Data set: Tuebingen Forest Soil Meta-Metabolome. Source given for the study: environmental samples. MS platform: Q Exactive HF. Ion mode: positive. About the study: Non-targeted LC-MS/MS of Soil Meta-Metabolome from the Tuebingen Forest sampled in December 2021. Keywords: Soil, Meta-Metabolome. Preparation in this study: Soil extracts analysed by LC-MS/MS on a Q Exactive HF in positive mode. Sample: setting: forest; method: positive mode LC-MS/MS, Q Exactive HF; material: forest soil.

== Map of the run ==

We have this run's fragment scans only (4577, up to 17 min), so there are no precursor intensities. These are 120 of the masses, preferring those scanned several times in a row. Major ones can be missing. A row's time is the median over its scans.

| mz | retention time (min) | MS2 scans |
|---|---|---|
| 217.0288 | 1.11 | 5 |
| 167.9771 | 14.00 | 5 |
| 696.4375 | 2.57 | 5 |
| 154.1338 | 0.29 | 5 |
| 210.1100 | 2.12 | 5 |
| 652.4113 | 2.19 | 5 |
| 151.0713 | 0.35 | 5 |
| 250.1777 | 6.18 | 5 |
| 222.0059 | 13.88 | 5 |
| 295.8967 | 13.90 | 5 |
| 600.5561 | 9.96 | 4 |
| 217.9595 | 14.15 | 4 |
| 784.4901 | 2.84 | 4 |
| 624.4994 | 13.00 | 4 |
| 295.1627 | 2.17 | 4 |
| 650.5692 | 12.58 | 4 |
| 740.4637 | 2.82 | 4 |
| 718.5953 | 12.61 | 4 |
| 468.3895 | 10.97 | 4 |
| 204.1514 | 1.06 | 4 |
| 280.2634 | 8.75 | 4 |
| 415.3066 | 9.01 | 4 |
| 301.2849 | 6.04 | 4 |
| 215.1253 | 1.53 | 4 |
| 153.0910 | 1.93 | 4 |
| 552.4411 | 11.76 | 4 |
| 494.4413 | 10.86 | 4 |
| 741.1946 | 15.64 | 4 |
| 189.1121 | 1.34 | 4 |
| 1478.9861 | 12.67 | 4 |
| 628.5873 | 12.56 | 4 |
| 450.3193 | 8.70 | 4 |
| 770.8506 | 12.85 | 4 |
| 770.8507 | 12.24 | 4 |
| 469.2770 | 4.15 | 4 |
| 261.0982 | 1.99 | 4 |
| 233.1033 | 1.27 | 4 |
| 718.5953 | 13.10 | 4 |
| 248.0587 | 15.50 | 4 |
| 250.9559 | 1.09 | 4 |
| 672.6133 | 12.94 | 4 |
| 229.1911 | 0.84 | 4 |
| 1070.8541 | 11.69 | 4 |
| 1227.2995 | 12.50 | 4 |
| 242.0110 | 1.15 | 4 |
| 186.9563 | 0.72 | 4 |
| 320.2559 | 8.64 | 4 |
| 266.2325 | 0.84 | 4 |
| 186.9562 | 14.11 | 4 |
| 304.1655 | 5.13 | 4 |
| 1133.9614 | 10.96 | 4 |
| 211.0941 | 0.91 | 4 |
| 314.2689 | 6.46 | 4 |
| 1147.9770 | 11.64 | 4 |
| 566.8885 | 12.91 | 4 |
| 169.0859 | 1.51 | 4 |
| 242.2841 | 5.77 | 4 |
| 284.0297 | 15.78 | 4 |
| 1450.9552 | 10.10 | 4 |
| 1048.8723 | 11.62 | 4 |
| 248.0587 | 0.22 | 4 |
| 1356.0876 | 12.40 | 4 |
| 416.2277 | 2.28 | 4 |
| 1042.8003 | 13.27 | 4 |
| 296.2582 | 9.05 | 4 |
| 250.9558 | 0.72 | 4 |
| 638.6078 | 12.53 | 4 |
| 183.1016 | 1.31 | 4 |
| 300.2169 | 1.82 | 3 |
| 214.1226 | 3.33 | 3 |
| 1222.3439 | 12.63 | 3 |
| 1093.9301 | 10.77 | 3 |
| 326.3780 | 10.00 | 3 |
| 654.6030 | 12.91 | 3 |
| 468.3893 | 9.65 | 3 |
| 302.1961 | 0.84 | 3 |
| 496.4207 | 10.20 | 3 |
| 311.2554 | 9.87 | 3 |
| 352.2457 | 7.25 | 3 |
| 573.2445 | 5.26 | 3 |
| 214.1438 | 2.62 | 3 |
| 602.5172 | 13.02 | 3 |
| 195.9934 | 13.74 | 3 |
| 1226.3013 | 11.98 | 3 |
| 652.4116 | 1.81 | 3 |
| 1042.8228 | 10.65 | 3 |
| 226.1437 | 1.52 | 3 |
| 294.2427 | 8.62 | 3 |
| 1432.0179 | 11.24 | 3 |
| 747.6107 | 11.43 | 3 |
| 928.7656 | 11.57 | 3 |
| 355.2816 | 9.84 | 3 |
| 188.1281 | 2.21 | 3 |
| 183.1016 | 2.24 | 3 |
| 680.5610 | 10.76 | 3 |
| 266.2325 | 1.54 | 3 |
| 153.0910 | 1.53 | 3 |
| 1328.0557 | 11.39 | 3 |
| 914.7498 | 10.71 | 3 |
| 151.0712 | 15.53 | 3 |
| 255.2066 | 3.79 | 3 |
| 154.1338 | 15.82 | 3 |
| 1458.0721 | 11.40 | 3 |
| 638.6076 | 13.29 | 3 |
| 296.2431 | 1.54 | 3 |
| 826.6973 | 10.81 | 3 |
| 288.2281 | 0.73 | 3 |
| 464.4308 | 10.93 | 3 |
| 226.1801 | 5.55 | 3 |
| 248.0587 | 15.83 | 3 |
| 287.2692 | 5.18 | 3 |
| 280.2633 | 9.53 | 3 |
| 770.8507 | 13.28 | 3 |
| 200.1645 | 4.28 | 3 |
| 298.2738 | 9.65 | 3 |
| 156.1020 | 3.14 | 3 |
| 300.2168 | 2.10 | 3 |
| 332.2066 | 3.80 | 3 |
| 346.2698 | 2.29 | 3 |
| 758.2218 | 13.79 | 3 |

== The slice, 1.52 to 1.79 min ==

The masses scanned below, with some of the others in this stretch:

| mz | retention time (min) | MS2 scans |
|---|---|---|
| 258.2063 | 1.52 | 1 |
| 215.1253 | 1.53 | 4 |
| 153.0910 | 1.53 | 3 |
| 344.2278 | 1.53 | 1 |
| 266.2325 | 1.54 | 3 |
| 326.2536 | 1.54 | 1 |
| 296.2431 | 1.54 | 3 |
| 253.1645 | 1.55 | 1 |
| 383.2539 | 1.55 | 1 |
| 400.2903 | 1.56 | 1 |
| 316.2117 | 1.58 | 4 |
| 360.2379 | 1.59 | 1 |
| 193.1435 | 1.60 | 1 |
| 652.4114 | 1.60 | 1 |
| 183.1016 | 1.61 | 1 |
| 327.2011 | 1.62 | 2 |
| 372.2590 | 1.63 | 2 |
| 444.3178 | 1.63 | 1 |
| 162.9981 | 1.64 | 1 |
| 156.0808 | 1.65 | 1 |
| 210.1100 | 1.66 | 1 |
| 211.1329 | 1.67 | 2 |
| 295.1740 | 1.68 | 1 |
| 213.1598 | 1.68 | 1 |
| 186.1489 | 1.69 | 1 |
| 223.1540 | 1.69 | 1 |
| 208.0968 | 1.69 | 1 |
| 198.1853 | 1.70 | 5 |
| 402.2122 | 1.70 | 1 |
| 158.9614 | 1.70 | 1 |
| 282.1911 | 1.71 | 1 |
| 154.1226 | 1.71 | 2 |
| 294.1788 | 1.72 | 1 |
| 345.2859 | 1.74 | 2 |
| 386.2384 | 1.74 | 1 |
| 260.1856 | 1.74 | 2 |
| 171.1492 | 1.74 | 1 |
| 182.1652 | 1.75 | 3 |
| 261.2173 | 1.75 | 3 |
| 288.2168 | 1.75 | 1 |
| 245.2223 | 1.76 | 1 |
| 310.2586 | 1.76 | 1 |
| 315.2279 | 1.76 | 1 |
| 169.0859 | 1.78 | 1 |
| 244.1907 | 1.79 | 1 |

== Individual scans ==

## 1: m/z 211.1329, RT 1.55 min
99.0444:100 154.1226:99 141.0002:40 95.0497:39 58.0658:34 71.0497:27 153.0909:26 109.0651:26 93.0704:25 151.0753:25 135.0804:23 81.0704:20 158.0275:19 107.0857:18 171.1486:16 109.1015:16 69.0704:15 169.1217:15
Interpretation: By mass alone: 135.0804 C9H11O+, 109.1015 C8H13+, 109.0651 C7H9O+, 107.0857 C8H11+, 99.0444 C5H7O2+, 95.0497 C6H7O+, 93.0704 C7H9+, 81.0704 C6H9+, 71.0497 C4H7O+, 69.0704 C5H9+, 58.0658 C3H8N+. Formula: undetermined. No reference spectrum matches.

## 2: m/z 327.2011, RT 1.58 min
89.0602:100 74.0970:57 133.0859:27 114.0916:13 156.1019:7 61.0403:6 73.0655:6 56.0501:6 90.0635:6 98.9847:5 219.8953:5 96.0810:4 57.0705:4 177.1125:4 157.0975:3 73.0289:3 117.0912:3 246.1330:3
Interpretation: C14H30O8, seen as [M+H]+; assigned to heptaethylene glycol, OCCOCCOCCOCCOCCOCCOCCO. Class: Organooxygen compounds.
Peak formulas, by exact mass: 133.0859 C6H13O3+ | 89.0602 C4H9O2+ | 73.0655 C4H9O+ | 57.0705 C4H9+
Possible structures for C14H30O8 [M+H]+ (probability): heptaethylene glycol, OCCOCCOCCOCCOCCOCCOCCO, p=92% | not listed, p=8%

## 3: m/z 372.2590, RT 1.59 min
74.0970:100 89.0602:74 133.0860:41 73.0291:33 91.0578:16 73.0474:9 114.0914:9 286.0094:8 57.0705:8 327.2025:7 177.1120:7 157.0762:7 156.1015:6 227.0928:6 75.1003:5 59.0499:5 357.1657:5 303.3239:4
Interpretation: Ion formula C16H38NO8+; adduct and structure open. Class: Organooxygen compounds. A better scan would help confirm this.
Peak formulas, by exact mass: 327.2025 C14H31O8+ | 177.1120 C8H17O4+ | 156.1015 C8H14NO2+ | 133.0860 C6H13O3+ | 89.0602 C4H9O2+ | 73.0291 C3H5O2+ | 59.0499 C3H7O+ | 57.0705 C4H9+

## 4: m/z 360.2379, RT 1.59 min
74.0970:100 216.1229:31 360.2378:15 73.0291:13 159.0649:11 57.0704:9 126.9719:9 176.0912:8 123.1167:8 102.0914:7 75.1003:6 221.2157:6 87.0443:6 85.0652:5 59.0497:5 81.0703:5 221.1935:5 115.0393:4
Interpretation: Best ion formula, uncertain: C18H34NO6+. A better scan would help confirm this.
Peak formulas, by exact mass: 360.2378 precursor | 216.1229 C10H18NO4+ | 159.0649 C7H11O4+ | 123.1167 C9H15+ | 115.0393 C5H7O3+ | 102.0914 C5H12NO+ | 87.0443 C4H7O2+ | 85.0652 C5H9O+ | 81.0703 C6H9+ | 74.0970 C4H12N+ | 73.0291 C3H5O2+ | 59.0497 C3H7O+ | 57.0704 C4H9+

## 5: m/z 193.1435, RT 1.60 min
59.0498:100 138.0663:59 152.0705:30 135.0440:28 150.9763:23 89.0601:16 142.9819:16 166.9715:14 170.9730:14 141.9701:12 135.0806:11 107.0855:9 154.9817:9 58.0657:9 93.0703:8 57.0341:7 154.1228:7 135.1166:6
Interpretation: Best ion formula, uncertain: C9H21O4+. Much of the strong signal is not assigned to this ion.

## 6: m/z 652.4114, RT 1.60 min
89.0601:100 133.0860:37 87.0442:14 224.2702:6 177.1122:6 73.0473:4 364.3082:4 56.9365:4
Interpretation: Likely HO-PEG14-OH, OCCOCCOCCOCCOCCOCCOCCOCCOCCOCCOCCOCCOCCOCCO (C28H58O15, [M+NH4]+). Class: Organooxygen compounds.
Peak formulas, by exact mass: 177.1122 C8H17O4+ | 133.0860 C6H13O3+ | 89.0601 C4H9O2+ | 87.0442 C4H7O2+
Possible structures for C28H58O15 [M+NH4]+ (probability): HO-PEG14-OH, OCCOCCOCCOCCOCCOCCOCCOCCOCCOCCOCCOCCOCCOCCO, p=85% | not listed, p=15%

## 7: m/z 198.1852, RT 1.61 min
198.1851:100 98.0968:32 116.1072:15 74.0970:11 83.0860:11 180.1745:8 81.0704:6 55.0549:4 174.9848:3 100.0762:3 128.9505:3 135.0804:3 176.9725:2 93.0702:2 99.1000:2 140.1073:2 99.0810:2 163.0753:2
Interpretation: Ion C12H24NO+, likely [M+H]+ of C12H23NO; structure open.
Peak formulas, by exact mass: 198.1851 precursor | 180.1745 C12H22N+ | 140.1073 C8H14NO+ | 116.1072 C6H14NO+ | 100.0762 C5H10NO+ | 99.0810 C6H11O+ | 98.0968 C6H12N+ | 93.0702 C7H9+ | 83.0860 C6H11+ | 81.0704 C6H9+ | 74.0970 C4H12N+ | 55.0549 C4H7+
Possible structures for C12H23NO [M+H]+ (probability): 2-(cyclohexylamino)cyclohexan-1-ol, OC1CCCCC1NC1CCCCC1, p=10% | not listed, p=90%

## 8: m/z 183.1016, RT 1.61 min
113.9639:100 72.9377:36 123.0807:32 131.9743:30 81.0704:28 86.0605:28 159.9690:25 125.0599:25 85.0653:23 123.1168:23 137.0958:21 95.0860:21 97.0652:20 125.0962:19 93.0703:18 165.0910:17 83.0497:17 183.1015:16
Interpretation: Ion C10H15O3+, likely [M+H]+ of C10H14O3; structure open.
Peak formulas, by exact mass: 183.1015 precursor | 165.0910 C10H13O2+ | 137.0958 C9H13O+ | 125.0962 C8H13O+ | 125.0599 C7H9O2+ | 123.0807 C8H11O+ | 97.0652 C6H9O+ | 95.0860 C7H11+ | 93.0703 C7H9+ | 85.0653 C5H9O+ | 83.0497 C5H7O+ | 81.0704 C6H9+

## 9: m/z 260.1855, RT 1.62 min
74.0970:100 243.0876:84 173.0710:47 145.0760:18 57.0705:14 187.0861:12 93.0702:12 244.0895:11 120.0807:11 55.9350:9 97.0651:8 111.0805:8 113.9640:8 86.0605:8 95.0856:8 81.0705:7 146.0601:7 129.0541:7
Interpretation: Best ion formula, uncertain: C13H26NO4+. Much of the strong signal is not assigned to this ion.

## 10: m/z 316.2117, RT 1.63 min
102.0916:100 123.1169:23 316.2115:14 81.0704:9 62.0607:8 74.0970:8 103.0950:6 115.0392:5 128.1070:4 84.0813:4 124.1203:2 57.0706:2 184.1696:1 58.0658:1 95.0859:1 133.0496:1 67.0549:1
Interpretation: Ion C16H30NO5+, likely [M+H]+ of C16H29NO5; structure open. Class: Fatty Acyls.
Peak formulas, by exact mass: 316.2115 precursor | 128.1070 C7H14NO+ | 123.1169 C9H15+ | 115.0392 C5H7O3+ | 102.0916 C5H12NO+ | 84.0813 C5H10N+ | 81.0704 C6H9+ | 74.0970 C4H12N+ | 62.0607 C2H8NO+
Possible structures for C16H29NO5 [M+H]+ (probability): COC(=O)CCC(=O)OCCN1C(C)(C)CC(O)CC1(C)C, p=11% | CC1(C)CC(OC(=O)CCCC(=O)O)CC(C)(C)N1CCO (in silico), p=3% | COC(=O)CCC(=O)OC1CC(C)(C)N(CCO)C(C)(C)C1 (in silico), p=3% | not listed, p=83%

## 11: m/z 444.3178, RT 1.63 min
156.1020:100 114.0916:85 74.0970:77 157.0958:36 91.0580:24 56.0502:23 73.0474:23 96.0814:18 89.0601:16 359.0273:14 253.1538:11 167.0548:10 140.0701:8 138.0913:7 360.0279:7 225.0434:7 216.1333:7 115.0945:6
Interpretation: By mass alone: 156.1020 C8H14NO2+, 138.0913 C8H12NO+, 114.0916 C6H12NO+, 96.0814 C6H10N+, 89.0601 C4H9O2+, 74.0970 C4H12N+. Formula: undetermined. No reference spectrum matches.

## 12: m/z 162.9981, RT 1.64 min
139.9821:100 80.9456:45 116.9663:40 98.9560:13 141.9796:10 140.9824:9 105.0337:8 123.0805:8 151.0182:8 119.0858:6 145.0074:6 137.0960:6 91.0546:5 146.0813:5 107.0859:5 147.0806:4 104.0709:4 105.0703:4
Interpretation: Reads as inorganic or metal-containing ion.

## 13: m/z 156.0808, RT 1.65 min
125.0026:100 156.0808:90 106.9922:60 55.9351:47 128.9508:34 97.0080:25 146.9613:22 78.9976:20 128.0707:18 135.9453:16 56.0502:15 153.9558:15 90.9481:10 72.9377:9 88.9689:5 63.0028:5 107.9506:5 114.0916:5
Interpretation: Precursor loses C3H9N to 97.0080. Formula: undetermined. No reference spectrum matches.

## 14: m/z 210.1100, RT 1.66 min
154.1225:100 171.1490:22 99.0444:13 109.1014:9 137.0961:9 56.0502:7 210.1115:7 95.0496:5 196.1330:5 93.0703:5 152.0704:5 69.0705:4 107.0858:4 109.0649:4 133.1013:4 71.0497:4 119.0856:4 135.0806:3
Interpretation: By mass alone: 109.1014 C8H13+, 99.0444 C5H7O2+. Formula: undetermined. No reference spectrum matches.

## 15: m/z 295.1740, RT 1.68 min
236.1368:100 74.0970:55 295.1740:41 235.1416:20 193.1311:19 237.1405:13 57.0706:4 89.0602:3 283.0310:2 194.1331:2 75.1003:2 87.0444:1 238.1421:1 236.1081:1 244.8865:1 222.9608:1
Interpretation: Best ion formula, uncertain: C12H24N4NaO3+.
Peak formulas, by exact mass: 295.1740 precursor | 236.1368 C10H19N3NaO2+ | 235.1416 C11H20N2NaO2+ | 74.0970 C4H12N+ | 57.0706 C4H9+

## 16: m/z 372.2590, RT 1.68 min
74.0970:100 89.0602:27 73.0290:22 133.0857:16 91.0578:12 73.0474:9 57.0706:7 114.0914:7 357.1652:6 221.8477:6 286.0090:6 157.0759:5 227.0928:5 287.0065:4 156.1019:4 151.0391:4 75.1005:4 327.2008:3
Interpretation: Ion formula C16H38NO8+; adduct and structure open. A better scan would help confirm this.
Peak formulas, by exact mass: 156.1019 C8H14NO2+ | 151.0391 C8H7O3+ | 133.0857 C6H13O3+ | 89.0602 C4H9O2+ | 73.0290 C3H5O2+ | 57.0706 C4H9+

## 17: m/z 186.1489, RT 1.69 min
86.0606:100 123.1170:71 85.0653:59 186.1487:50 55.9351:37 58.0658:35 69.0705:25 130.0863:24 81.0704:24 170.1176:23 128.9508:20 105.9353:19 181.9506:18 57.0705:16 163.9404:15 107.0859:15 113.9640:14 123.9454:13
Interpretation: Ion formula C10H20NO2+; adduct and structure open.
Peak formulas, by exact mass: 186.1487 precursor | 170.1176 C9H16NO2+ | 130.0863 C6H12NO2+ | 123.1170 C9H15+ | 107.0859 C8H11+ | 86.0606 C4H8NO+ | 85.0653 C5H9O+ | 81.0704 C6H9+ | 69.0705 C5H9+ | 58.0658 C3H8N+ | 57.0705 C4H9+

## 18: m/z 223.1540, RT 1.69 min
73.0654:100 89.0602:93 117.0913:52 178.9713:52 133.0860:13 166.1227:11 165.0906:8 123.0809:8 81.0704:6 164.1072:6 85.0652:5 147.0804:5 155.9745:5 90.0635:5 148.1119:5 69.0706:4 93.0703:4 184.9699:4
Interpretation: [M+H]+ of C10H22O5; best candidate, uncertain: 3,6,9,12-Tetraoxatetradecan-1-ol, CCOCCOCCOCCOCCO.
Peak formulas, by exact mass: 133.0860 C6H13O3+ | 123.0809 C8H11O+ | 117.0913 C6H13O2+ | 93.0703 C7H9+ | 89.0602 C4H9O2+ | 85.0652 C5H9O+ | 81.0704 C6H9+ | 73.0654 C4H9O+ | 69.0706 C5H9+
Possible structures for C10H22O5 [M+H]+ (probability): 3,6,9,12-Tetraoxatetradecan-1-ol, CCOCCOCCOCCOCCO, p=68% | not listed, p=32%

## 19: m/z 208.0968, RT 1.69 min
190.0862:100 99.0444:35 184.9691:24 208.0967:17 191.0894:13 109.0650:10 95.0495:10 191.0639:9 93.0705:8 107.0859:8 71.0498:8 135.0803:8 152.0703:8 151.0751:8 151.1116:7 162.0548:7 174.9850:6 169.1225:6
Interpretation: Ion formula C11H14NO3+; adduct and structure open.
Peak formulas, by exact mass: 208.0967 precursor | 190.0862 C11H12NO2+ | 162.0548 C9H8NO2+ | 152.0703 C8H10NO2+ | 151.0751 C9H11O2+ | 135.0803 C9H11O+ | 109.0650 C7H9O+ | 107.0859 C8H11+ | 99.0444 C5H7O2+ | 95.0495 C6H7O+ | 93.0705 C7H9+ | 71.0498 C4H7O+

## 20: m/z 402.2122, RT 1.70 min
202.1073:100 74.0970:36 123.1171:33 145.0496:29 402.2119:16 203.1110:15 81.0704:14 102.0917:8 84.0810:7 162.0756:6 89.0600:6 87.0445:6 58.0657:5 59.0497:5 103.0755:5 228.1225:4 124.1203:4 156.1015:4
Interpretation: Ion C19H32NO8+, likely [M+H]+ of C19H31NO8; structure open. Class: Carboxylic acids and derivatives.
Peak formulas, by exact mass: 402.2119 precursor | 202.1073 C9H16NO4+ | 145.0496 C6H9O4+ | 123.1171 C9H15+ | 103.0755 C5H11O2+ | 102.0917 C5H12NO+ | 89.0600 C4H9O2+ | 87.0445 C4H7O2+ | 84.0810 C5H10N+ | 81.0704 C6H9+ | 74.0970 C4H12N+ | 59.0497 C3H7O+ | 58.0657 C3H8N+
Possible structures for C19H31NO8 [M+H]+ (probability): CC1(C)CC(OC(=O)CCC(=O)O)CC(C)(C)N1CCOC(=O)CCC(=O)O (in silico), p=22% | not listed, p=78%

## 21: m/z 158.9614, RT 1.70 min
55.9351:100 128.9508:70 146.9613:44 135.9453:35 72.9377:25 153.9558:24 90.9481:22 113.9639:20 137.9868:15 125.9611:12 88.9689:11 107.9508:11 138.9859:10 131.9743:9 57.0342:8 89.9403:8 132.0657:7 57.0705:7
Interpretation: Reads as salt cluster ion.

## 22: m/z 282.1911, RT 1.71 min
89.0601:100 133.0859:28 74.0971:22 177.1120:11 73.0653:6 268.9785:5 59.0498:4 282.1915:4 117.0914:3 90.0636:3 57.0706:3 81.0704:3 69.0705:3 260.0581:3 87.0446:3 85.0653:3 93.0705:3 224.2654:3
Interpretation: Ion formula C12H28NO6+; adduct and structure open. Class: Organooxygen compounds.
Peak formulas, by exact mass: 282.1915 precursor | 177.1120 C8H17O4+ | 133.0859 C6H13O3+ | 89.0601 C4H9O2+ | 73.0653 C4H9O+ | 59.0498 C3H7O+

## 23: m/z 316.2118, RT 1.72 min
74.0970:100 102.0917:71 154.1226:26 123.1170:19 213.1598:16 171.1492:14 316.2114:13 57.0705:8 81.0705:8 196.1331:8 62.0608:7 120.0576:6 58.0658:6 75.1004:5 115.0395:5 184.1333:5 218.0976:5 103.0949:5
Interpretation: [M+H]+ of C16H29NO5; a weak lead is COC(=O)CCC(=O)OCCN1C(C)(C)CC(O)CC1(C)C or something close to it.
Peak formulas, by exact mass: 316.2114 precursor | 196.1331 C11H18NO2+ | 184.1333 C10H18NO2+ | 154.1226 C9H16NO+ | 123.1170 C9H15+ | 115.0395 C5H7O3+ | 102.0917 C5H12NO+ | 81.0705 C6H9+ | 74.0970 C4H12N+ | 62.0608 C2H8NO+ | 58.0658 C3H8N+ | 57.0705 C4H9+
Possible structures for C16H29NO5 [M+H]+ (probability): COC(=O)CCC(=O)OCCN1C(C)(C)CC(O)CC1(C)C, p=34% | C=C(CC(=O)OC)OOCCN1C(C)(C)CC(O)CC1(C)C, p=17% | COC(=O)CCC(=O)OCCN1C(C)(C)CCC(O)C1(C)C, p=3% | not listed, p=46%

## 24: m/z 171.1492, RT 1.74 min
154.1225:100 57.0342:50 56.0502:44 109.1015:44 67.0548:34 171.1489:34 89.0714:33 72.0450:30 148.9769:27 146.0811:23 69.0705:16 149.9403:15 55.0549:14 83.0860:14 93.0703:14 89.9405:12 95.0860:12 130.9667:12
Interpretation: Ion C9H19N2O+, likely [M+H]+ of C9H18N2O; structure open.
Peak formulas, by exact mass: 171.1489 precursor | 154.1225 C9H16NO+ | 109.1015 C8H13+ | 95.0860 C7H11+ | 93.0703 C7H9+ | 89.0714 C3H9N2O+ | 83.0860 C6H11+ | 72.0450 C3H6NO+ | 69.0705 C5H9+ | 67.0548 C5H7+ | 57.0342 C3H5O+ | 56.0502 C3H6N+ | 55.0549 C4H7+

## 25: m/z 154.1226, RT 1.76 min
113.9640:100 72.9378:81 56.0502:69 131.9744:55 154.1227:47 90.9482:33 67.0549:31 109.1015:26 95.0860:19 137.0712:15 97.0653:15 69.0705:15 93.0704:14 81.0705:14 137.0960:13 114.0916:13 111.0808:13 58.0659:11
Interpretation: Ion formula C9H16NO+; adduct and structure open.

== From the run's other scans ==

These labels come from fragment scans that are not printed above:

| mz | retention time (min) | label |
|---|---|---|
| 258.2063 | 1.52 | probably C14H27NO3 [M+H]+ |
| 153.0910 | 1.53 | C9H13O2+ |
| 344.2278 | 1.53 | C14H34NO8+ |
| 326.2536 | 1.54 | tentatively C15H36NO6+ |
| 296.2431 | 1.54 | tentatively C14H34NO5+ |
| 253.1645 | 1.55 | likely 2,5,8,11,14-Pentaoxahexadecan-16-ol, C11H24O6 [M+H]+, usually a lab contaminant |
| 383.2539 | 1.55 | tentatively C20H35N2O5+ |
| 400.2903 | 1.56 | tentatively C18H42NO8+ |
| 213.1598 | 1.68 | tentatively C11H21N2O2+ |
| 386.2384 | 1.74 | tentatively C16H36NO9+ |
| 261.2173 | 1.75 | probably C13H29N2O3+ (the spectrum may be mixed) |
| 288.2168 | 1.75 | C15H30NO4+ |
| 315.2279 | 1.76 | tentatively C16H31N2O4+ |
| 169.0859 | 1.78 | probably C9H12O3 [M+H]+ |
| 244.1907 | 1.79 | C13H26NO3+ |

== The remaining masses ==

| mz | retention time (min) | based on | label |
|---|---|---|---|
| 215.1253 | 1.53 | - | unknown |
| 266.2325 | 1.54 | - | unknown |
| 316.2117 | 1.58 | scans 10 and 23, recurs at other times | tentatively COC(=O)CCC(=O)OCCN1C(C)(C)CC(O)CC1(C)C or an isomer, C16H29NO5 [M+H]+, usually a lab contaminant (perhaps background, or a peak's tail) |
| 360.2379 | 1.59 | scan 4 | tentatively C18H34NO6+ |
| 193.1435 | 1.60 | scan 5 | tentatively C9H21O4+ (the spectrum may be mixed) |
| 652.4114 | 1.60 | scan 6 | likely HO-PEG14-OH, C28H58O15 [M+NH4]+, usually a lab contaminant |
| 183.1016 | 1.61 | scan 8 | probably C10H14O3 [M+H]+ |
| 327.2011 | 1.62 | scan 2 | heptaethylene glycol, C14H30O8 [M+H]+, usually a lab contaminant |
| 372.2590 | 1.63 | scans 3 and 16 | probably C16H38NO8+, in a PEG-type series, so probably a contaminant |
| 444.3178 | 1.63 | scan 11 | unknown |
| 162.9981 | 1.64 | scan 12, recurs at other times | probably an inorganic or metal-containing ion (perhaps background, or a peak's tail) |
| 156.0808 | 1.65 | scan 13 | unknown |
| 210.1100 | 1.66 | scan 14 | unknown |
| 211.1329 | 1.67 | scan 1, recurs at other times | unknown (perhaps background, or a peak's tail) |
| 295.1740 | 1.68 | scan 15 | tentatively C12H24N4NaO3+ |
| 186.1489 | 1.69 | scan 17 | C10H20NO2+ |
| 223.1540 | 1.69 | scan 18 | tentatively 3,6,9,12-Tetraoxatetradecan-1-ol, C10H22O5 [M+H]+, usually a lab contaminant |
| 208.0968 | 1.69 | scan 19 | C11H14NO3+ |
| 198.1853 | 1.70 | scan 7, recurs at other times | probably C12H23NO [M+H]+ (perhaps background, or a peak's tail) |
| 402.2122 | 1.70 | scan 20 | probably C19H31NO8 [M+H]+ |
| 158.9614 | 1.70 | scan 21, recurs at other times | probably a salt cluster ion (perhaps background, or a peak's tail) |
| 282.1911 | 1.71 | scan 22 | C12H28NO6+ |
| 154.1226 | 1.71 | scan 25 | probably C9H16NO+ |
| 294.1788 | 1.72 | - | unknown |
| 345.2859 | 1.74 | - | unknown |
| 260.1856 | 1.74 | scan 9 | tentatively C13H26NO4+ (the spectrum may be mixed) |
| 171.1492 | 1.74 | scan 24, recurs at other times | probably C9H18N2O [M+H]+ (perhaps background, or a peak's tail) |
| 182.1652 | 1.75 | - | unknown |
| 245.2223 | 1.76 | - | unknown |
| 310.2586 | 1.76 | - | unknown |